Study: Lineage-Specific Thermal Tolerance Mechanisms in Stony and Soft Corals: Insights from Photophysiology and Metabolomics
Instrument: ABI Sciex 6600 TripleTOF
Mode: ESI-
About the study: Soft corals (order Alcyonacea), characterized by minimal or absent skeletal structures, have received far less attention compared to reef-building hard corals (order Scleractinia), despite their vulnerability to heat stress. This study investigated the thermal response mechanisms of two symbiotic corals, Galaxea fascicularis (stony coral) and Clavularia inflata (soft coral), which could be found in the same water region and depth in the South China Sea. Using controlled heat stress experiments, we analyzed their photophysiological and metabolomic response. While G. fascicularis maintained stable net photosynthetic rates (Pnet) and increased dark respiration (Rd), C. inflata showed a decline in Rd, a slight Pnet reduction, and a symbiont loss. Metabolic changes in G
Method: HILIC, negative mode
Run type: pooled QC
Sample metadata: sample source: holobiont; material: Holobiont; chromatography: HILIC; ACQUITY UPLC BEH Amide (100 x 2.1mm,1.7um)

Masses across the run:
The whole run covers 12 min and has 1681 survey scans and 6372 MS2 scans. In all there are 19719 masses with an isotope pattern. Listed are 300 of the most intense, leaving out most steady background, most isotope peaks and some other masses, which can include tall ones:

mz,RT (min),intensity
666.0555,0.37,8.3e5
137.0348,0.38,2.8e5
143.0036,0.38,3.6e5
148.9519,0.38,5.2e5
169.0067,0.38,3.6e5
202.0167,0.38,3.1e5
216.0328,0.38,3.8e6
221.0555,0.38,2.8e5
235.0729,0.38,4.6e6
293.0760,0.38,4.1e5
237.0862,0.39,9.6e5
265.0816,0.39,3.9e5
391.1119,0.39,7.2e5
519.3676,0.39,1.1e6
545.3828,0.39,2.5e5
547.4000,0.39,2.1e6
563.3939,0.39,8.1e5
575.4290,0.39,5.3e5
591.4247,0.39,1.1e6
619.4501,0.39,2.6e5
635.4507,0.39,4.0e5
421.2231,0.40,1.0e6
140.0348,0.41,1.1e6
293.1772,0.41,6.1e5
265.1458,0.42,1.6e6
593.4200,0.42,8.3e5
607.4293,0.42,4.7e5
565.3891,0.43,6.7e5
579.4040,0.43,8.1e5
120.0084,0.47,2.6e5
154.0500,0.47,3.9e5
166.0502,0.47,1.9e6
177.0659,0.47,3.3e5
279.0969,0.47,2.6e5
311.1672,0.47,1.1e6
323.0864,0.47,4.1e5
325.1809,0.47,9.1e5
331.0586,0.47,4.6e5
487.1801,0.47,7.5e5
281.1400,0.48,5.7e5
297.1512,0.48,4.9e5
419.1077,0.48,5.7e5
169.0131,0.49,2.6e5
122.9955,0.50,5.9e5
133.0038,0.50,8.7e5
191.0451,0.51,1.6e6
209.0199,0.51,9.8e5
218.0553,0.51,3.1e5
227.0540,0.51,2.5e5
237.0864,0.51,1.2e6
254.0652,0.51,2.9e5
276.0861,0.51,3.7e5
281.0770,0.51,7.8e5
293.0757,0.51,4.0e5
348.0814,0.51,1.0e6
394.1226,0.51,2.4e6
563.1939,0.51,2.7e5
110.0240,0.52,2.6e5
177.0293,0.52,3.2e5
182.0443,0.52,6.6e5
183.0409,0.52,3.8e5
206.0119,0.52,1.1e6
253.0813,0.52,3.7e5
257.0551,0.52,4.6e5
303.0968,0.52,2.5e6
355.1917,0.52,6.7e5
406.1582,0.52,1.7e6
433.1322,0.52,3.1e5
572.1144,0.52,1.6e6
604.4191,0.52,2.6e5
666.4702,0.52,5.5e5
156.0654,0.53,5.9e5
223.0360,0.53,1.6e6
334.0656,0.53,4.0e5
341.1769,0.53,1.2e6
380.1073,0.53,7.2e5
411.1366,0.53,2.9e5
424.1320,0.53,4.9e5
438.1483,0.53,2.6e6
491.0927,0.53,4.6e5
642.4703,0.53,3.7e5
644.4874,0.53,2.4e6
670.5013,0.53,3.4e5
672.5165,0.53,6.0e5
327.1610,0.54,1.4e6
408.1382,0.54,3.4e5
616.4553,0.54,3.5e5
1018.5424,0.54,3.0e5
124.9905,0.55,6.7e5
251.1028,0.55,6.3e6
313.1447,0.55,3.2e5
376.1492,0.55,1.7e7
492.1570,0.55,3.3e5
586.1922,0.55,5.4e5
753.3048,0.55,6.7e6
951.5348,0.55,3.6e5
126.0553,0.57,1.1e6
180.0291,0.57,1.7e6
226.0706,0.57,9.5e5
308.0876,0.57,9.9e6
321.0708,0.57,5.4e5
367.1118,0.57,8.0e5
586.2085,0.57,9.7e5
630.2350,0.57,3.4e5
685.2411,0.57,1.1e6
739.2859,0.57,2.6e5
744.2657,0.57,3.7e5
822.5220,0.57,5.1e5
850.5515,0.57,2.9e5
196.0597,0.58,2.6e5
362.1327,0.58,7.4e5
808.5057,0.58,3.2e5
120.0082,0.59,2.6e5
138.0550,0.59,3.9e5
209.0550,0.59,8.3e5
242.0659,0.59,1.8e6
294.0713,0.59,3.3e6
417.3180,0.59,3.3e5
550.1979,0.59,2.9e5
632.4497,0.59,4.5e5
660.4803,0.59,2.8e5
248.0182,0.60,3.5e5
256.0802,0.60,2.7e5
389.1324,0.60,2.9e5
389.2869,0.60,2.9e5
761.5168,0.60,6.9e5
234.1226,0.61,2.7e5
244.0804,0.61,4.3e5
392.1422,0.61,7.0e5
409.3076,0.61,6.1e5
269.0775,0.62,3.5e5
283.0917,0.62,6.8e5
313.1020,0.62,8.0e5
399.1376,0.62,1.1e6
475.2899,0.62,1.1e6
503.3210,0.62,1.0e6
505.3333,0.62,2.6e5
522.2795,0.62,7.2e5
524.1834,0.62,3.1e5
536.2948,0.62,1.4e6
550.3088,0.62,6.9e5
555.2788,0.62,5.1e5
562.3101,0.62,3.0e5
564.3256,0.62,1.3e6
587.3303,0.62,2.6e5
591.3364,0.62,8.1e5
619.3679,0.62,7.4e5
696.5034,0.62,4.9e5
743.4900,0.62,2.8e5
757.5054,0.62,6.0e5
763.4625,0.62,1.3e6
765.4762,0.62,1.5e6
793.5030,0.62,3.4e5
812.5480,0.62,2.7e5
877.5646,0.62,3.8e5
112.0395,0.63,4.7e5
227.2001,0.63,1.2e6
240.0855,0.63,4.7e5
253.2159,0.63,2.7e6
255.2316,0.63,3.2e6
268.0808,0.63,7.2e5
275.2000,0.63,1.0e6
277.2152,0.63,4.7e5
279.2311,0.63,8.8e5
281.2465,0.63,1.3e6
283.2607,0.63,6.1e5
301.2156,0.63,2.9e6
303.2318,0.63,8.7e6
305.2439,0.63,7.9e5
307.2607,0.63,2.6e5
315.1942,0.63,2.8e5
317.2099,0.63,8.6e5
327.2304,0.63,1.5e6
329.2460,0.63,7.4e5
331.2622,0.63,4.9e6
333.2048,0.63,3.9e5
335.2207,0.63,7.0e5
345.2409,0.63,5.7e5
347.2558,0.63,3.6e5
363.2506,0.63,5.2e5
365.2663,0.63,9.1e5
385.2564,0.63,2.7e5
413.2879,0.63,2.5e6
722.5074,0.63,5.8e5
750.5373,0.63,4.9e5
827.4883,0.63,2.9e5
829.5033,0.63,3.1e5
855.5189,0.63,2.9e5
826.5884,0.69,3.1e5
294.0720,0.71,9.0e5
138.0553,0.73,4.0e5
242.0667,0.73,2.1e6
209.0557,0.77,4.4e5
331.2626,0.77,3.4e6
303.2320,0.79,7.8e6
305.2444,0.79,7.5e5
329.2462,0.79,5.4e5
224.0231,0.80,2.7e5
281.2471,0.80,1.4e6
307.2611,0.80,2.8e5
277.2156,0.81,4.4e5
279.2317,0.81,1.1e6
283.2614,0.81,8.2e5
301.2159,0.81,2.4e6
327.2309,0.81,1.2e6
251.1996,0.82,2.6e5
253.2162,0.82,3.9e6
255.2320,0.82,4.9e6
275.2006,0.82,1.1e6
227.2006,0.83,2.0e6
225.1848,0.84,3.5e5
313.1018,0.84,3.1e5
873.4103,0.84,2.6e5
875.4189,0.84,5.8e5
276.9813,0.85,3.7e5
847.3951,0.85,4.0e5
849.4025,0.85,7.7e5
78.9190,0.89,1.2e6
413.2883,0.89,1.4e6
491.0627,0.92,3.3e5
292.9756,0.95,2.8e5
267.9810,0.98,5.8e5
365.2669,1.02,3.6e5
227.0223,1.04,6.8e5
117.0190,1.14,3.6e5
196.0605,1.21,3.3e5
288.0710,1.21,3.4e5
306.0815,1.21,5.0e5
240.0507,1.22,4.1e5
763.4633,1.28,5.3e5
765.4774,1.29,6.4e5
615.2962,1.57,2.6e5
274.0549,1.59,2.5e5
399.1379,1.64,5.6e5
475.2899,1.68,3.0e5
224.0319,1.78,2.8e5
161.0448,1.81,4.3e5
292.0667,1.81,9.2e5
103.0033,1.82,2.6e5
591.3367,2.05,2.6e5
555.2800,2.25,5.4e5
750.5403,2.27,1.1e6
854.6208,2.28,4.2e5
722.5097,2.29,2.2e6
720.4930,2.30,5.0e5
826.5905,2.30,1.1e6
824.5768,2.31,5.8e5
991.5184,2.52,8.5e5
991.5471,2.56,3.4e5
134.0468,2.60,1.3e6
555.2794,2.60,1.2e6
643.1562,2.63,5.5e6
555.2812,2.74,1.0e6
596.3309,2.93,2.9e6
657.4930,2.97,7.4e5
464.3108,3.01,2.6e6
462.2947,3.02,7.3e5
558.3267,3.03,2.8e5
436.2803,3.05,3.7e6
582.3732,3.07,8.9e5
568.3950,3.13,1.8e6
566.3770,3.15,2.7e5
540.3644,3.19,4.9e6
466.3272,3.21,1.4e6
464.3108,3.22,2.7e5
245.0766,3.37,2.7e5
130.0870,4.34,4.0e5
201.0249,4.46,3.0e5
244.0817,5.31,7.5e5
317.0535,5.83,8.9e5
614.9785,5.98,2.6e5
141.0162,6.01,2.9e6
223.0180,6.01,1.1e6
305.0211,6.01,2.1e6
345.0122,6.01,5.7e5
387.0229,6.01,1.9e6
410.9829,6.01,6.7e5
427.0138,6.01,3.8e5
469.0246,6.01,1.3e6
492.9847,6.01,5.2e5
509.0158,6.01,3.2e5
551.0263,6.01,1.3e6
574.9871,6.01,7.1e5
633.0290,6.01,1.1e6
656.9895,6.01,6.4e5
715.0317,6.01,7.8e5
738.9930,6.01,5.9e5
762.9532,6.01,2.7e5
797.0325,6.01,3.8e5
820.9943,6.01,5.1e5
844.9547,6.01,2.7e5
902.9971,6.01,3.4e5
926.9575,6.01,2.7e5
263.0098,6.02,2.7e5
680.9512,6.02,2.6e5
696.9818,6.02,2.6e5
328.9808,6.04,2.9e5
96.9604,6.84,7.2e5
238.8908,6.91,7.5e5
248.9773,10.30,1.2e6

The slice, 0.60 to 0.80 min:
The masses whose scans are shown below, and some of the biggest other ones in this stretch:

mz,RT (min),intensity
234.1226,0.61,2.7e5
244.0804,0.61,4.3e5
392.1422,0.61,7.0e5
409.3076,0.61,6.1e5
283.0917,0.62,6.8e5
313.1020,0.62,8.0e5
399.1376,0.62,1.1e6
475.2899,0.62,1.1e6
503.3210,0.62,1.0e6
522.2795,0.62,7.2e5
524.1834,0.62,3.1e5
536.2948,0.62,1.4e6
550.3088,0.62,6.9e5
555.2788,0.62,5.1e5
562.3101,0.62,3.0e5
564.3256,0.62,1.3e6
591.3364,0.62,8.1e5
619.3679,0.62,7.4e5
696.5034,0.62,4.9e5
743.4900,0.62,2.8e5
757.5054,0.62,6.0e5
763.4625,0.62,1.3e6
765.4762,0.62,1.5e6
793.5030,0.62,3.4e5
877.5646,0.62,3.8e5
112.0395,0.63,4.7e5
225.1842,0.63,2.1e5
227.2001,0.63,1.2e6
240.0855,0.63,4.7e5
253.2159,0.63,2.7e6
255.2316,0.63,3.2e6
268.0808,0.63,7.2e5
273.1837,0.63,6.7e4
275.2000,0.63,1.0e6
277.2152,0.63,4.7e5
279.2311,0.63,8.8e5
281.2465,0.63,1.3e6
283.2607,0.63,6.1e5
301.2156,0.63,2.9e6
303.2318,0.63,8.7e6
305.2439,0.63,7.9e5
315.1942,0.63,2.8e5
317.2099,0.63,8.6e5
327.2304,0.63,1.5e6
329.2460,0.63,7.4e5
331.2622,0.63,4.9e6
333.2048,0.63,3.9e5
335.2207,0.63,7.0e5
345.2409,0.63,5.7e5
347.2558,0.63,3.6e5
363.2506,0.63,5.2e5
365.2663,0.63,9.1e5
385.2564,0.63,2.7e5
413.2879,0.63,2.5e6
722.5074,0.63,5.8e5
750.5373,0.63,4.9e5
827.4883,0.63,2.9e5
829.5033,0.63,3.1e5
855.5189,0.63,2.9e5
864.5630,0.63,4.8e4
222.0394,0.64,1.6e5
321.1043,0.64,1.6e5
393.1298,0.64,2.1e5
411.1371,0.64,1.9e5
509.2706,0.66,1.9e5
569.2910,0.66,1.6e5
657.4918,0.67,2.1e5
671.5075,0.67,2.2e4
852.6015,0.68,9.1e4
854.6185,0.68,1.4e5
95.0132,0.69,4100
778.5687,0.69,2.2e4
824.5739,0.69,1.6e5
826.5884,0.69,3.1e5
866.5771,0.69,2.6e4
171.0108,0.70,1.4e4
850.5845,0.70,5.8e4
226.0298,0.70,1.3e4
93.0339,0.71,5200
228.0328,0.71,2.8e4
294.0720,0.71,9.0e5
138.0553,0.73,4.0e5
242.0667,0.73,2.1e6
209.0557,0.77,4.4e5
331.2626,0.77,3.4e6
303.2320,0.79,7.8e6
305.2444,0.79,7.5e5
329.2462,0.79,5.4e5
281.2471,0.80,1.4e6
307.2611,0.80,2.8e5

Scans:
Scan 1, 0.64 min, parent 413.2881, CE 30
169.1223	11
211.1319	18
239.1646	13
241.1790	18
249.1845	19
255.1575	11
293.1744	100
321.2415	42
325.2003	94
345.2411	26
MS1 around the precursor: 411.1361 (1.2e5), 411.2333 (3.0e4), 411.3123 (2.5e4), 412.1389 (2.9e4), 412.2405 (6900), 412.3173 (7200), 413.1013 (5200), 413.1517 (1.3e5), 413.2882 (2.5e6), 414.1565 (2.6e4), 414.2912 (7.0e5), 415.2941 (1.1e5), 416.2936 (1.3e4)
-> Ion formula probably C23H41O6-. Estimated probability 0.59.
Peak formulas, by exact mass:
169.1223 C10H17O2-
211.1319 C12H19O3-
239.1646 C14H23O3-
241.1790 C14H25O3-
249.1845 C16H25O2-
255.1575 C14H23O4-
321.2415 C20H33O3-
325.2003 C18H29O5-
345.2411 C22H33O3-

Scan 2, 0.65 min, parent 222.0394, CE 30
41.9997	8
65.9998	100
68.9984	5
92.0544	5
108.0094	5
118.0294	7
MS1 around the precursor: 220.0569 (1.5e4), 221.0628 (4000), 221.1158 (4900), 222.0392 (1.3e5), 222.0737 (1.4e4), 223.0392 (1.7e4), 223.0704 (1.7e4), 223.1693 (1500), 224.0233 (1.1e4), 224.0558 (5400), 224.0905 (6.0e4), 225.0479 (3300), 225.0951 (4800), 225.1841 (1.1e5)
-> Ion C10H8NO5-, likely [M-H]- of C10H9NO5; structure open. Estimated probability 0.71.
Peak formulas, by exact mass:
41.9997 CNO-
65.9998 C3NO-
68.9984 C3HO2-
118.0294 C7H4NO-

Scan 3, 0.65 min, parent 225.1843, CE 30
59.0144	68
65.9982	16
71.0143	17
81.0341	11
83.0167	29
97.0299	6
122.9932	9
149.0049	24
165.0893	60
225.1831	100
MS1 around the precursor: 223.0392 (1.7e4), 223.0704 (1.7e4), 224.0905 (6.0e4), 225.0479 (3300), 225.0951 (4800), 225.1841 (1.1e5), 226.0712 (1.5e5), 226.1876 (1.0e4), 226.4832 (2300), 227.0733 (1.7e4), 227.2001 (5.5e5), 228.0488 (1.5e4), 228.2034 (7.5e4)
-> The ion is C14H25O2-. This scan alone may not settle the call.

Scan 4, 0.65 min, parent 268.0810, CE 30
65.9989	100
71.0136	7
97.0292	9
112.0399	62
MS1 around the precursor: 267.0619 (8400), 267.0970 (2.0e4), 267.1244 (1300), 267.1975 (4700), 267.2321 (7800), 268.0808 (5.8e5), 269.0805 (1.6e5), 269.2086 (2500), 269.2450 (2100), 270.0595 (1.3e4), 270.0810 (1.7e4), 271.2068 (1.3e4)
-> Ion formula probably C12H14NO6-. Another ion of the same compound would help confirm this. Estimated probability 0.64.
Peak formulas, by exact mass:
65.9989 C3NO-
71.0136 C3H3O2-
97.0292 C5H5O2-
112.0399 C5H6NO2-

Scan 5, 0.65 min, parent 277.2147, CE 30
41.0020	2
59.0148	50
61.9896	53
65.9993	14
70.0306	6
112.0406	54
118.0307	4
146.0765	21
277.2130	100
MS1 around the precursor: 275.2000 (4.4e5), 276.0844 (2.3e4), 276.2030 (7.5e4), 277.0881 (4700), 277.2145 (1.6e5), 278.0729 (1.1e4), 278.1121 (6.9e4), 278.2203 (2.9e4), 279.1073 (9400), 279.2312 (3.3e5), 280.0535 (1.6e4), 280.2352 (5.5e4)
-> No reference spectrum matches. No formula scored well. Low-mass fragments fit 70.0306 C3H4NO-, 59.0148 C2H3O2-.

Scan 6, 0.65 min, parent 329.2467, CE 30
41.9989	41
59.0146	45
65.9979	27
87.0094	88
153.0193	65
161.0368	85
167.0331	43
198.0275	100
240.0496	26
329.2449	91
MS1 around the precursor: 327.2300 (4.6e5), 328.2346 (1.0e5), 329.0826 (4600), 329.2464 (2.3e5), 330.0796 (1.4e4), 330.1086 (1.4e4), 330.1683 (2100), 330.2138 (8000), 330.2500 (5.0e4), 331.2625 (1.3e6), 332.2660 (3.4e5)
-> The ion is C22H33O2-. This scan alone may not settle the call. Some main peaks are unassigned, so the spectrum may be mixed.

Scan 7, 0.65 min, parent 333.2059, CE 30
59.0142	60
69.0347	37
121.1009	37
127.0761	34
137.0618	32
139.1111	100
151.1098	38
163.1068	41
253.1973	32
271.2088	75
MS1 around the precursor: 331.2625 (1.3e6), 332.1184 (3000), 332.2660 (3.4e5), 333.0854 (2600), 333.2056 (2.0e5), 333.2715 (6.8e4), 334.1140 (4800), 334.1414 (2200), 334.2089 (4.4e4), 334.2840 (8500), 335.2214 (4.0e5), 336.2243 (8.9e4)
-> The ion is C20H29O4-. Estimated probability 0.97.
Peak formulas, by exact mass:
59.0142 C2H3O2-
69.0347 C4H5O-
121.1009 C9H13-
127.0761 C7H11O2-
137.0618 C8H9O2-
139.1111 C9H15O-
253.1973 C19H25-
271.2088 C19H27O-

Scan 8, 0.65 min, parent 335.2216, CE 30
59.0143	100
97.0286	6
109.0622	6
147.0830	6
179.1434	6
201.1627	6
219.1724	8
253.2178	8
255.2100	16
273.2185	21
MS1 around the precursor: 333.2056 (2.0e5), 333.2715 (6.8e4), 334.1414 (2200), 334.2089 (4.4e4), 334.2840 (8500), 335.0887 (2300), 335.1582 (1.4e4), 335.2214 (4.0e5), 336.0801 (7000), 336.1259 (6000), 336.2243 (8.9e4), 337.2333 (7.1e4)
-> Ion C20H31O4-, likely [M-H]- of C20H32O4; structure open. Estimated probability 0.94.
Peak formulas, by exact mass:
59.0143 C2H3O2-
97.0286 C5H5O2-
147.0830 C10H11O-
179.1434 C12H19O-
201.1627 C15H21-
253.2178 C16H29O2-
255.2100 C19H27-

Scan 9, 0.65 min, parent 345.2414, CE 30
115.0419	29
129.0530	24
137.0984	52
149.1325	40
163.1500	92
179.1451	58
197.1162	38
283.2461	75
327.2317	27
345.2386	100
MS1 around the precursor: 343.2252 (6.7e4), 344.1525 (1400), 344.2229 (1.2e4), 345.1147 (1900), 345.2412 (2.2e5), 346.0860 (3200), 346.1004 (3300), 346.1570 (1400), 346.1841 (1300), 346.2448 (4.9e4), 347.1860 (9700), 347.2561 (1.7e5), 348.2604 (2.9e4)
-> Elutes with scan 1, whose fragments include this mass, so it may be a piece broken off in the ion source. Without that clue: Ion formula probably C22H33O3-. Estimated probability 0.87.
Peak formulas, by exact mass:
137.0984 C9H13O-
149.1325 C11H17-
163.1500 C12H19-
179.1451 C12H19O-
197.1162 C11H17O3-
327.2317 C22H31O2-

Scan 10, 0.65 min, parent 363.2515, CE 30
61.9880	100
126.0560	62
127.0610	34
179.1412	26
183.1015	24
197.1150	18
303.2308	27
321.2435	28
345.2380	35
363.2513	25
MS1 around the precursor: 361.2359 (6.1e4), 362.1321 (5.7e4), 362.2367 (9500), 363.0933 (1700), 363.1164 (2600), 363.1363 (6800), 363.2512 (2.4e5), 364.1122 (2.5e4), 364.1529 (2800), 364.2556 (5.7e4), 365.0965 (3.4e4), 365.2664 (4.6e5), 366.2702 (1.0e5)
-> The ion is C22H35O4-. This scan alone may not settle the call. Some main peaks are unassigned, so the spectrum may be mixed.

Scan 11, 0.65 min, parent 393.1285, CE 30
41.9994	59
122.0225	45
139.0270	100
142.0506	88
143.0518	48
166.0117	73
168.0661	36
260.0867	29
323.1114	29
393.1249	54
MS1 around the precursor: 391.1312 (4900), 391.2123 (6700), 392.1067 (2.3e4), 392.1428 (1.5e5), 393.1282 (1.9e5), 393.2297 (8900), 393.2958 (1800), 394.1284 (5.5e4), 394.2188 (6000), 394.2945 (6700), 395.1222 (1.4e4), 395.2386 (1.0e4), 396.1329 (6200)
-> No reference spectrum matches. Formula candidates: C18H21N2O8-, score 0.26.

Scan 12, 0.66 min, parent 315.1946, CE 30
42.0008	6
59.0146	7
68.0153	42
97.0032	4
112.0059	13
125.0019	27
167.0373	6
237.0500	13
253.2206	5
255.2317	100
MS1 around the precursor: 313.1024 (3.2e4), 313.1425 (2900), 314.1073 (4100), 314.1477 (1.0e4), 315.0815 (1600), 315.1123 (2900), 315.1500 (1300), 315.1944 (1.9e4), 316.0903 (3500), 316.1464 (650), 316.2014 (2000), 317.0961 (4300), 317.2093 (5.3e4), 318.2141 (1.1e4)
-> The ion is C20H27O3-. Another ion of the same compound would help confirm this. Some main peaks are unassigned, so the spectrum may be mixed.

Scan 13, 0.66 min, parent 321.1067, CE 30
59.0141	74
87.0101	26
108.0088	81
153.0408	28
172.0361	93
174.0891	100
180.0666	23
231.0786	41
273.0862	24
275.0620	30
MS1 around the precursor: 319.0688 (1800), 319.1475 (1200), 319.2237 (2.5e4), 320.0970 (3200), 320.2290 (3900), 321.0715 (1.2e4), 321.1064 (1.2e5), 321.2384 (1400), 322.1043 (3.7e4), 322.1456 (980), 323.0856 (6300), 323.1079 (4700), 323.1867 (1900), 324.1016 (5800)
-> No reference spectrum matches. Formula candidates: C11H21N4O3S2-, score 0.67; C15H17N2O6-, score 0.16. Top candidate: [M-H]- of C11H22N4O3S2. Assuming C11H21N4O3S2-: assigned ions: 275.0620 C9H15N4O2S2-, 273.0862 C10H17N4OS2-, 231.0786 C9H15N2O3S-, 180.0666 C9H10NO3-, 174.0891 C6H12N3O3-, 87.0101 C3H3O3-, 59.0141 C2H3O2-.

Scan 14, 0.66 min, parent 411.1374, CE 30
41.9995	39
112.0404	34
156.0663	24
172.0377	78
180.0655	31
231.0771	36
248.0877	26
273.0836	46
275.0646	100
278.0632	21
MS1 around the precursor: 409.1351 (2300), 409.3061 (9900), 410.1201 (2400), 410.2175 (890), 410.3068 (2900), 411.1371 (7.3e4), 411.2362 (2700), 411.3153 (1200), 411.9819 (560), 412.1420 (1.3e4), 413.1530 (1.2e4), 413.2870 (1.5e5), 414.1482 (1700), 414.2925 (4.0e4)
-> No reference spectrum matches. Formula candidates: C18H23N2O9-, score 0.13. Neutral losses: C6H12O6 to 231.0771.

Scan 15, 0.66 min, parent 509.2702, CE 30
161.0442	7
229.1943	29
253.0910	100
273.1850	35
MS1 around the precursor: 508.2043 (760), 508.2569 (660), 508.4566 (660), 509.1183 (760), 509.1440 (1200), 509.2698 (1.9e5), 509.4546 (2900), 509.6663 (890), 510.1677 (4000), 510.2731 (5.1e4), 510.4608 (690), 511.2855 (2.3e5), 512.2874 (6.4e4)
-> Probably MGMG 18:5, C27H42O9, as [M-H]-. Estimated probability 0.80.
Peak formulas, by exact mass:
161.0442 C6H9O5-
229.1943 C17H25-
253.0910 C9H17O8-
273.1850 C18H25O2-

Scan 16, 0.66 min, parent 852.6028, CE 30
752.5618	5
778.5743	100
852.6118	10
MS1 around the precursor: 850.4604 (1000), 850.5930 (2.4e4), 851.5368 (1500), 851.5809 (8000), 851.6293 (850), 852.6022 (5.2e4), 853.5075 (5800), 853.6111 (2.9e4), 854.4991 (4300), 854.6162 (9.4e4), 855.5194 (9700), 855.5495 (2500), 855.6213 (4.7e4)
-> Probably PC O-38:6, C46H82NO7P, as [M+CH3COO]-. What was isolated is the M+2 isotope of that ion. Estimated probability 0.79.

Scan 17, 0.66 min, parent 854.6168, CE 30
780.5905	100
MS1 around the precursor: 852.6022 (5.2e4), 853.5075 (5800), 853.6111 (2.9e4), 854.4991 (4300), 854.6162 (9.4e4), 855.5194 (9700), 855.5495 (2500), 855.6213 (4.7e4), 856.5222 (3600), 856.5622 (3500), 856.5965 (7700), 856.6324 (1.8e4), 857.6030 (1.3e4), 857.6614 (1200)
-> Ion C48H89NO9P-, likely [M+CH3COO]- of C46H86NO7P; structure open. Estimated probability 0.84.

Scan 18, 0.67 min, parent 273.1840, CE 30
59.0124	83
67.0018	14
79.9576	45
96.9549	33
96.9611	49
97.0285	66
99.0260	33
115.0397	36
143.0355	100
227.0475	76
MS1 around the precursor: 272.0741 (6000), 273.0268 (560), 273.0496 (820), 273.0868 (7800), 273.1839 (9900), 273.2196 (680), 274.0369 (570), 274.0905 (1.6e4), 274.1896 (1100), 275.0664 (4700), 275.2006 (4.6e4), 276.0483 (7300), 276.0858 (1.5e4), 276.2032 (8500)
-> Appears at about the same time as scan 15, which has this ion among its fragments, so it may be a piece formed before the scan. Without that clue: The ion is C16H26NaO2-. Another ion of the same compound would help confirm this. Some main peaks are unassigned, so the spectrum may be mixed. The spectrum may be mixed.

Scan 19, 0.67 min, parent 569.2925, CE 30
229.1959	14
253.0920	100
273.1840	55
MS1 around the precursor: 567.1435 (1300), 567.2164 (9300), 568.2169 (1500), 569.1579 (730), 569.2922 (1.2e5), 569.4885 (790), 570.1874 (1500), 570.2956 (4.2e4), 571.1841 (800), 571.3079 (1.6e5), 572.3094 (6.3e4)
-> Appears at about the same time as scan 15, and together they fit one molecule, C27H42O9, as [M-H]- there and [M+CH3COO]- here. A weak lead: MGMG 18:5, C27H42O9, [M+CH3COO]-. Estimated probability 0.57.
Peak formulas, by exact mass:
229.1959 C17H25-
253.0920 C9H17O8-
273.1840 C18H25O2-

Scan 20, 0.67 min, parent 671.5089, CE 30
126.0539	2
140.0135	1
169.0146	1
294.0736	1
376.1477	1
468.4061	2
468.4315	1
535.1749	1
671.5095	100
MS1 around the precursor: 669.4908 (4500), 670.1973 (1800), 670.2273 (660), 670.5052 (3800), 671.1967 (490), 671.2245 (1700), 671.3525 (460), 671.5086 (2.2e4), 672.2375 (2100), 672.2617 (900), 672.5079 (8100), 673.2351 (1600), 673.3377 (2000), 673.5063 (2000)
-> Ion formula probably C37H72N2O6P-. This scan alone may not settle the call.

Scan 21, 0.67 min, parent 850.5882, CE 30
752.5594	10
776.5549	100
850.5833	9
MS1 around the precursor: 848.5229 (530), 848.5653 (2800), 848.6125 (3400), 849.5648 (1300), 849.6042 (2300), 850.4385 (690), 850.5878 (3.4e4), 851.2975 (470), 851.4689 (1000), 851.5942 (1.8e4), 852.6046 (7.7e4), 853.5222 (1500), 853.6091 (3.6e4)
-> Probably PC O-38:6, C46H82NO7P, as [M+CH3COO]-. Estimated probability 0.85.
Peak formulas, by exact mass:
776.5549 C45H79NO7P-

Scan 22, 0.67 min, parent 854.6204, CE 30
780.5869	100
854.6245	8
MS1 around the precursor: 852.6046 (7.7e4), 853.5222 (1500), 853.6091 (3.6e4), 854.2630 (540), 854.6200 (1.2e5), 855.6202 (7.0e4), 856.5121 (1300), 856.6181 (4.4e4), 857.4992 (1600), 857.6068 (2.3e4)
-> Ion C48H89NO9P-, likely [M+CH3COO]- of C46H86NO7P; structure open. Estimated probability 0.84. Class: Glycerophospholipids.
Peak formulas, by exact mass:
780.5869 C45H83NO7P-
854.6245 C48H89NO9P- (precursor)

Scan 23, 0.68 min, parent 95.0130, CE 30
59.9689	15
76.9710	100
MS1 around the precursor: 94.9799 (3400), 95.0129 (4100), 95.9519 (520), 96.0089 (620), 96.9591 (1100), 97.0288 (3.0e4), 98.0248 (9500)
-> Ion formula probably C5H3O2-. Another ion of the same compound would help confirm this. Some main peaks are unassigned, so the spectrum may be mixed.

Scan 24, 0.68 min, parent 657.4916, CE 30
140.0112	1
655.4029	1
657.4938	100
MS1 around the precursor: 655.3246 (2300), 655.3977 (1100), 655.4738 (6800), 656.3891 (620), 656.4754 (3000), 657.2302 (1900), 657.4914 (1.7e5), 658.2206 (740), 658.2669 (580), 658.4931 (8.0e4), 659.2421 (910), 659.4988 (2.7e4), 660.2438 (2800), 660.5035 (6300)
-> A weak lead: PE-Cer 34:2;O2, C36H71N2O6P, [M-H]-. Estimated probability 0.63.
Peak formulas, by exact mass:
140.0112 C2H7NO4P-
657.4938 C36H70N2O6P- (precursor)

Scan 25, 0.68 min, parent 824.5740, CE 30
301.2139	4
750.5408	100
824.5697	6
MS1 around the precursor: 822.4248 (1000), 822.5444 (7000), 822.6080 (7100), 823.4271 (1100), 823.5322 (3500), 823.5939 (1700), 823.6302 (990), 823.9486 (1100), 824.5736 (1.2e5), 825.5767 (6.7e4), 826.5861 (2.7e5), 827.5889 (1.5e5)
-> The ion is C46H83NO9P-. Estimated probability 0.99.
Peak formulas, by exact mass:
301.2139 C20H29O2-
750.5408 C43H77NO7P-

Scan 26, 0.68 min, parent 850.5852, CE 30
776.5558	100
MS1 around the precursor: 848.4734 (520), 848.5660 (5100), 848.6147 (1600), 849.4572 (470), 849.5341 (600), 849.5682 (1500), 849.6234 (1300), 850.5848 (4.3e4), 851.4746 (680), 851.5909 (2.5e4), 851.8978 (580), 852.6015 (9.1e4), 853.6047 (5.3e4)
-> A weak lead: PC O-38:6, C46H82NO7P, [M+CH3COO]-. Estimated probability 0.53.
Peak formulas, by exact mass:
776.5558 C45H79NO7P-

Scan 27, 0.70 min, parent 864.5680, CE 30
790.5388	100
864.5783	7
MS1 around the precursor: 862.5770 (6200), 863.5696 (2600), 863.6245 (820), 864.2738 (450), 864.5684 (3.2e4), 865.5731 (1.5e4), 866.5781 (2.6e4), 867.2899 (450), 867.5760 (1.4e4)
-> Probably PC 38:6, C46H80NO8P, as [M+CH3COO]-. Estimated probability 0.84.

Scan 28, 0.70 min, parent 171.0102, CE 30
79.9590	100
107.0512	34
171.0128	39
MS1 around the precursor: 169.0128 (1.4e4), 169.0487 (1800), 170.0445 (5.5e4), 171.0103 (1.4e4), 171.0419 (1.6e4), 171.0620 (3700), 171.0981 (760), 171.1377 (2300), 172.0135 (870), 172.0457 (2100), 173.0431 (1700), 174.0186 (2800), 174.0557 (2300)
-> Likely p-Toluenesulfonic acid, Cc1ccc(S(=O)(=O)O)cc1 (C7H8O3S, [M-H]-). Estimated probability 0.80. The spectrum may be mixed.
Structure candidates for C7H8O3S [M-H]-, most likely first:
p-Toluenesulfonic acid, Cc1ccc(S(=O)(=O)O)cc1 0.80
2-Methylbenzenesulfonic acid, Cc1ccccc1S(=O)(=O)O 0.09
other 0.11
Peak formulas, by exact mass:
107.0512 C7H7O-
171.0128 C7H7O3S- (precursor)

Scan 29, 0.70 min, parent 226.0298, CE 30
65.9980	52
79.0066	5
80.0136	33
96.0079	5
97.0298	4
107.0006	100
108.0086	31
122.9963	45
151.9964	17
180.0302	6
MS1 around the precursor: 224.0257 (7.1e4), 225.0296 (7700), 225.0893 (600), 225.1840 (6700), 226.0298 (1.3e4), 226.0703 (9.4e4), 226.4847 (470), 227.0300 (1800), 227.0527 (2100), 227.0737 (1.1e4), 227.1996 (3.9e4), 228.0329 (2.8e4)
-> [M+CF3COO]- of C5H7NO2; best candidate, uncertain: Ethyl cyanoacetate, CCOC(=O)CC#N. Another ion of the same compound would help confirm this. Estimated probability 0.51. The spectrum may be mixed.

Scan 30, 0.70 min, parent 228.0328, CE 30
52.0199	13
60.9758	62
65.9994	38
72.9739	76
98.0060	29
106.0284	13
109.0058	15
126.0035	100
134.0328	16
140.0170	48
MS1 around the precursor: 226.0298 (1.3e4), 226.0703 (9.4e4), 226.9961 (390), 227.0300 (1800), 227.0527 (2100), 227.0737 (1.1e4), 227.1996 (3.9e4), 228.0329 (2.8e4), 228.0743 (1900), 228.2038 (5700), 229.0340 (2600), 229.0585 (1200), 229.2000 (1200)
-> The ion is C9H10NO4S-. Estimated probability 0.96.
Peak formulas, by exact mass:
52.0199 C3H2N-
60.9758 CHOS-
65.9994 C3NO-
72.9739 C2HOS-
98.0060 C4H4NS-
106.0284 C6H4NO-
126.0035 C5H4NOS-
140.0170 C6H6NOS-

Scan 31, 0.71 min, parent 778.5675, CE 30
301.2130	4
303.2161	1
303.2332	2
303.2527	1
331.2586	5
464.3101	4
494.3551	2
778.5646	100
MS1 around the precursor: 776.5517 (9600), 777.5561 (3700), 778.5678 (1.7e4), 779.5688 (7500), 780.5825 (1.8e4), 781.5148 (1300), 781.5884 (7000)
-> Ion C45H81NO7P-, likely [M-H]- of C45H82NO7P; structure open. Estimated probability 0.79. Class: Glycerophospholipids.
Peak formulas, by exact mass:
303.2332 C20H31O2-
303.2527 C17H35O4-
464.3101 C23H47NO6P-
494.3551 C25H53NO6P-

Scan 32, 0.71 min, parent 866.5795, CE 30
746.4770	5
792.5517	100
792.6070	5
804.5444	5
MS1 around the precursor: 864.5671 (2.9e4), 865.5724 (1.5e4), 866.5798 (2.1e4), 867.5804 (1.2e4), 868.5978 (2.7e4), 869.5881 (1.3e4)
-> Probably PC 38:6, C46H80NO8P, as [M+CH3COO]-. What was isolated is the M+2 isotope of that ion. Estimated probability 0.74.

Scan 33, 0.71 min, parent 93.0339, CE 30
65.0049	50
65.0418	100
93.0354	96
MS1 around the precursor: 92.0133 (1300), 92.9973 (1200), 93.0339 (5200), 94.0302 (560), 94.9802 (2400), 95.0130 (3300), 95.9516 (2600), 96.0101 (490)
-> The ion is C6H5O-. This scan alone may not settle the call.

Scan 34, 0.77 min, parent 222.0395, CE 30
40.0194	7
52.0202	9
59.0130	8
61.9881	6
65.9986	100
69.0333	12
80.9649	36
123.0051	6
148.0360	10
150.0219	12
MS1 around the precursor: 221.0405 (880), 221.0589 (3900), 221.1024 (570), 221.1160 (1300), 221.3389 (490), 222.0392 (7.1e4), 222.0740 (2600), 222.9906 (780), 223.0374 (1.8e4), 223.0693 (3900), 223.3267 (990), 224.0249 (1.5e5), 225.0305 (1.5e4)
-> Ion formula probably C10H8NO5-. This scan alone may not settle the call. Estimated probability 0.84.
Peak formulas, by exact mass:
40.0194 C2H2N-
52.0202 C3H2N-
59.0130 C2H3O2-
65.9986 C3NO-
69.0333 C4H5O-

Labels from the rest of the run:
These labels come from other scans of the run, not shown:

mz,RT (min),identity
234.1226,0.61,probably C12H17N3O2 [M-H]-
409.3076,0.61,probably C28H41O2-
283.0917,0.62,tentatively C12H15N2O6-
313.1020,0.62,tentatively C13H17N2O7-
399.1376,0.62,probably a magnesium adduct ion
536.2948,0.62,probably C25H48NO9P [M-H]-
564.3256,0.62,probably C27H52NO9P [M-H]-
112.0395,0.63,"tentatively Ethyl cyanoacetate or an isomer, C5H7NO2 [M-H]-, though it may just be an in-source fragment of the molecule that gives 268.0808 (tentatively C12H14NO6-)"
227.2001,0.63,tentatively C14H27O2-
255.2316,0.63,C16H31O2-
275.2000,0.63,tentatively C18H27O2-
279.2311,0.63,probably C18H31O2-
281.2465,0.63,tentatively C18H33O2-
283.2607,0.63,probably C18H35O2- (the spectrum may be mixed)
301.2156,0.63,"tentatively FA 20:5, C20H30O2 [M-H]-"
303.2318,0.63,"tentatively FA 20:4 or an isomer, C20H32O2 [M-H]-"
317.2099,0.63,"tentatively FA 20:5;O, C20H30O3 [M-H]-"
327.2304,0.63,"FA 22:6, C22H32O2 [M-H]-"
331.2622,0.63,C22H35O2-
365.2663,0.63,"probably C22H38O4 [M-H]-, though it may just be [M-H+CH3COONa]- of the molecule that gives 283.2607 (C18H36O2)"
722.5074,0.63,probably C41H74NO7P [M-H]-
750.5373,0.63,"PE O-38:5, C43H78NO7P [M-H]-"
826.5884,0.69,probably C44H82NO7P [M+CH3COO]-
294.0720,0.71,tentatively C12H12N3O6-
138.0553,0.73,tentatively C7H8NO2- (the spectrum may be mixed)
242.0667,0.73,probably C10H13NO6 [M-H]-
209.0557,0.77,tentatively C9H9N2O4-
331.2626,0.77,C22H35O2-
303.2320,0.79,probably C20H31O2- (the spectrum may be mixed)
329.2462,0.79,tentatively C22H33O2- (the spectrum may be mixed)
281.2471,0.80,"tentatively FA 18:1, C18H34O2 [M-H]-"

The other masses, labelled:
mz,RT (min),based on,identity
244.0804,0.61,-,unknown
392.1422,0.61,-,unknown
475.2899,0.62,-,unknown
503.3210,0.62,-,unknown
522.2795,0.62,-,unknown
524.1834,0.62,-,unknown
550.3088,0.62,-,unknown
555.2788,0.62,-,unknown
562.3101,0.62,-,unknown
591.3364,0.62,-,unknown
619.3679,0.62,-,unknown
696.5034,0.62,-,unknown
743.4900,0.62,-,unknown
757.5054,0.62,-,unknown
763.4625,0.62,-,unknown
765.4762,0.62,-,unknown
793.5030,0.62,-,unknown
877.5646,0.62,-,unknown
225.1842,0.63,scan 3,probably C14H25O2-
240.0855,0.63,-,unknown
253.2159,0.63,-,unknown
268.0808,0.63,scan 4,tentatively C12H14NO6-
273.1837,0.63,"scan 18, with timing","C16H26NaO2-, probably an in-source fragment of the molecule that gives 509.2706 (likely MGMG 18:5)"
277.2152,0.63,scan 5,unknown
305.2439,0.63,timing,probably [M+Na-2H]- of the molecule that gives 283.2607 (C18H36O2)
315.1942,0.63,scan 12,probably C20H27O3- (the spectrum may be mixed)
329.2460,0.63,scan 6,probably C22H33O2- (the spectrum may be mixed)
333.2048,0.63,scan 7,C20H29O4-
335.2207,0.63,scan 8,probably C20H32O4 [M-H]-
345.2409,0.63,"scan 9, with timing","C22H33O3-, probably an in-source fragment of the molecule that gives 413.2879 (tentatively C23H41O6-)"
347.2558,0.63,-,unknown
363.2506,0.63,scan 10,probably C22H35O4- (the spectrum may be mixed)
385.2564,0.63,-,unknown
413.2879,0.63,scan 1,tentatively C23H41O6-
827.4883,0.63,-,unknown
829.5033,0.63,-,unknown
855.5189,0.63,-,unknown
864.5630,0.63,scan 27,"likely PC 38:6, C46H80NO8P [M+CH3COO]-"
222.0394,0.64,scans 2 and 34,probably C10H9NO5 [M-H]-
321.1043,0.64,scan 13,unknown
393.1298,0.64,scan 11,unknown
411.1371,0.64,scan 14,unknown
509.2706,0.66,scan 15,"likely MGMG 18:5, C27H42O9 [M-H]-"
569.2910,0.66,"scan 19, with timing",probably [M+CH3COO]- of the molecule that gives 509.2706 (likely MGMG 18:5)
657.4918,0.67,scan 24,"tentatively PE-Cer 34:2;O2, C36H71N2O6P [M-H]-"
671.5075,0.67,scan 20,tentatively C37H72N2O6P-
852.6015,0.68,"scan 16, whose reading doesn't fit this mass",unknown
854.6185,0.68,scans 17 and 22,probably C46H86NO7P [M+CH3COO]-
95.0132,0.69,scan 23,tentatively C5H3O2- (the spectrum may be mixed)
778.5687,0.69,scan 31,probably C45H82NO7P [M-H]-
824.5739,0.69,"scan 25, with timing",probably [M+HCOO]- of the molecule that gives 778.5687 (C45H82NO7P)
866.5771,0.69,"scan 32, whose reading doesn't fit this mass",unknown
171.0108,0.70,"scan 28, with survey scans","probably an isotope peak of 169.0129, and not the ion that its scan alone suggests"
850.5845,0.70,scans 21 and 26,"likely PC O-38:6, C46H82NO7P [M+CH3COO]-"
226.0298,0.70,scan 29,"tentatively Ethyl cyanoacetate, C5H7NO2 [M+CF3COO]- (the spectrum may be mixed)"
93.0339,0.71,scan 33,probably C6H5O-
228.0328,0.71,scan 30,C9H10NO4S-
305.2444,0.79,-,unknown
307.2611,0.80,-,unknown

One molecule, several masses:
- At 0.63 min, 2 masses probably come from one molecule, C18H36O2: 283.2607 [M-H]- and 305.2439 [M+Na-2H]-.
- At 0.66 min, 3 masses probably come from one molecule, likely MGMG 18:5 (C27H42O9): 509.2706 [M-H]-, 569.2910 [M+CH3COO]- and 273.1837 fragment.
- At 0.69 min, 2 masses probably come from one molecule, C45H82NO7P: 778.5687 [M-H]- and 824.5739 [M+HCOO]-.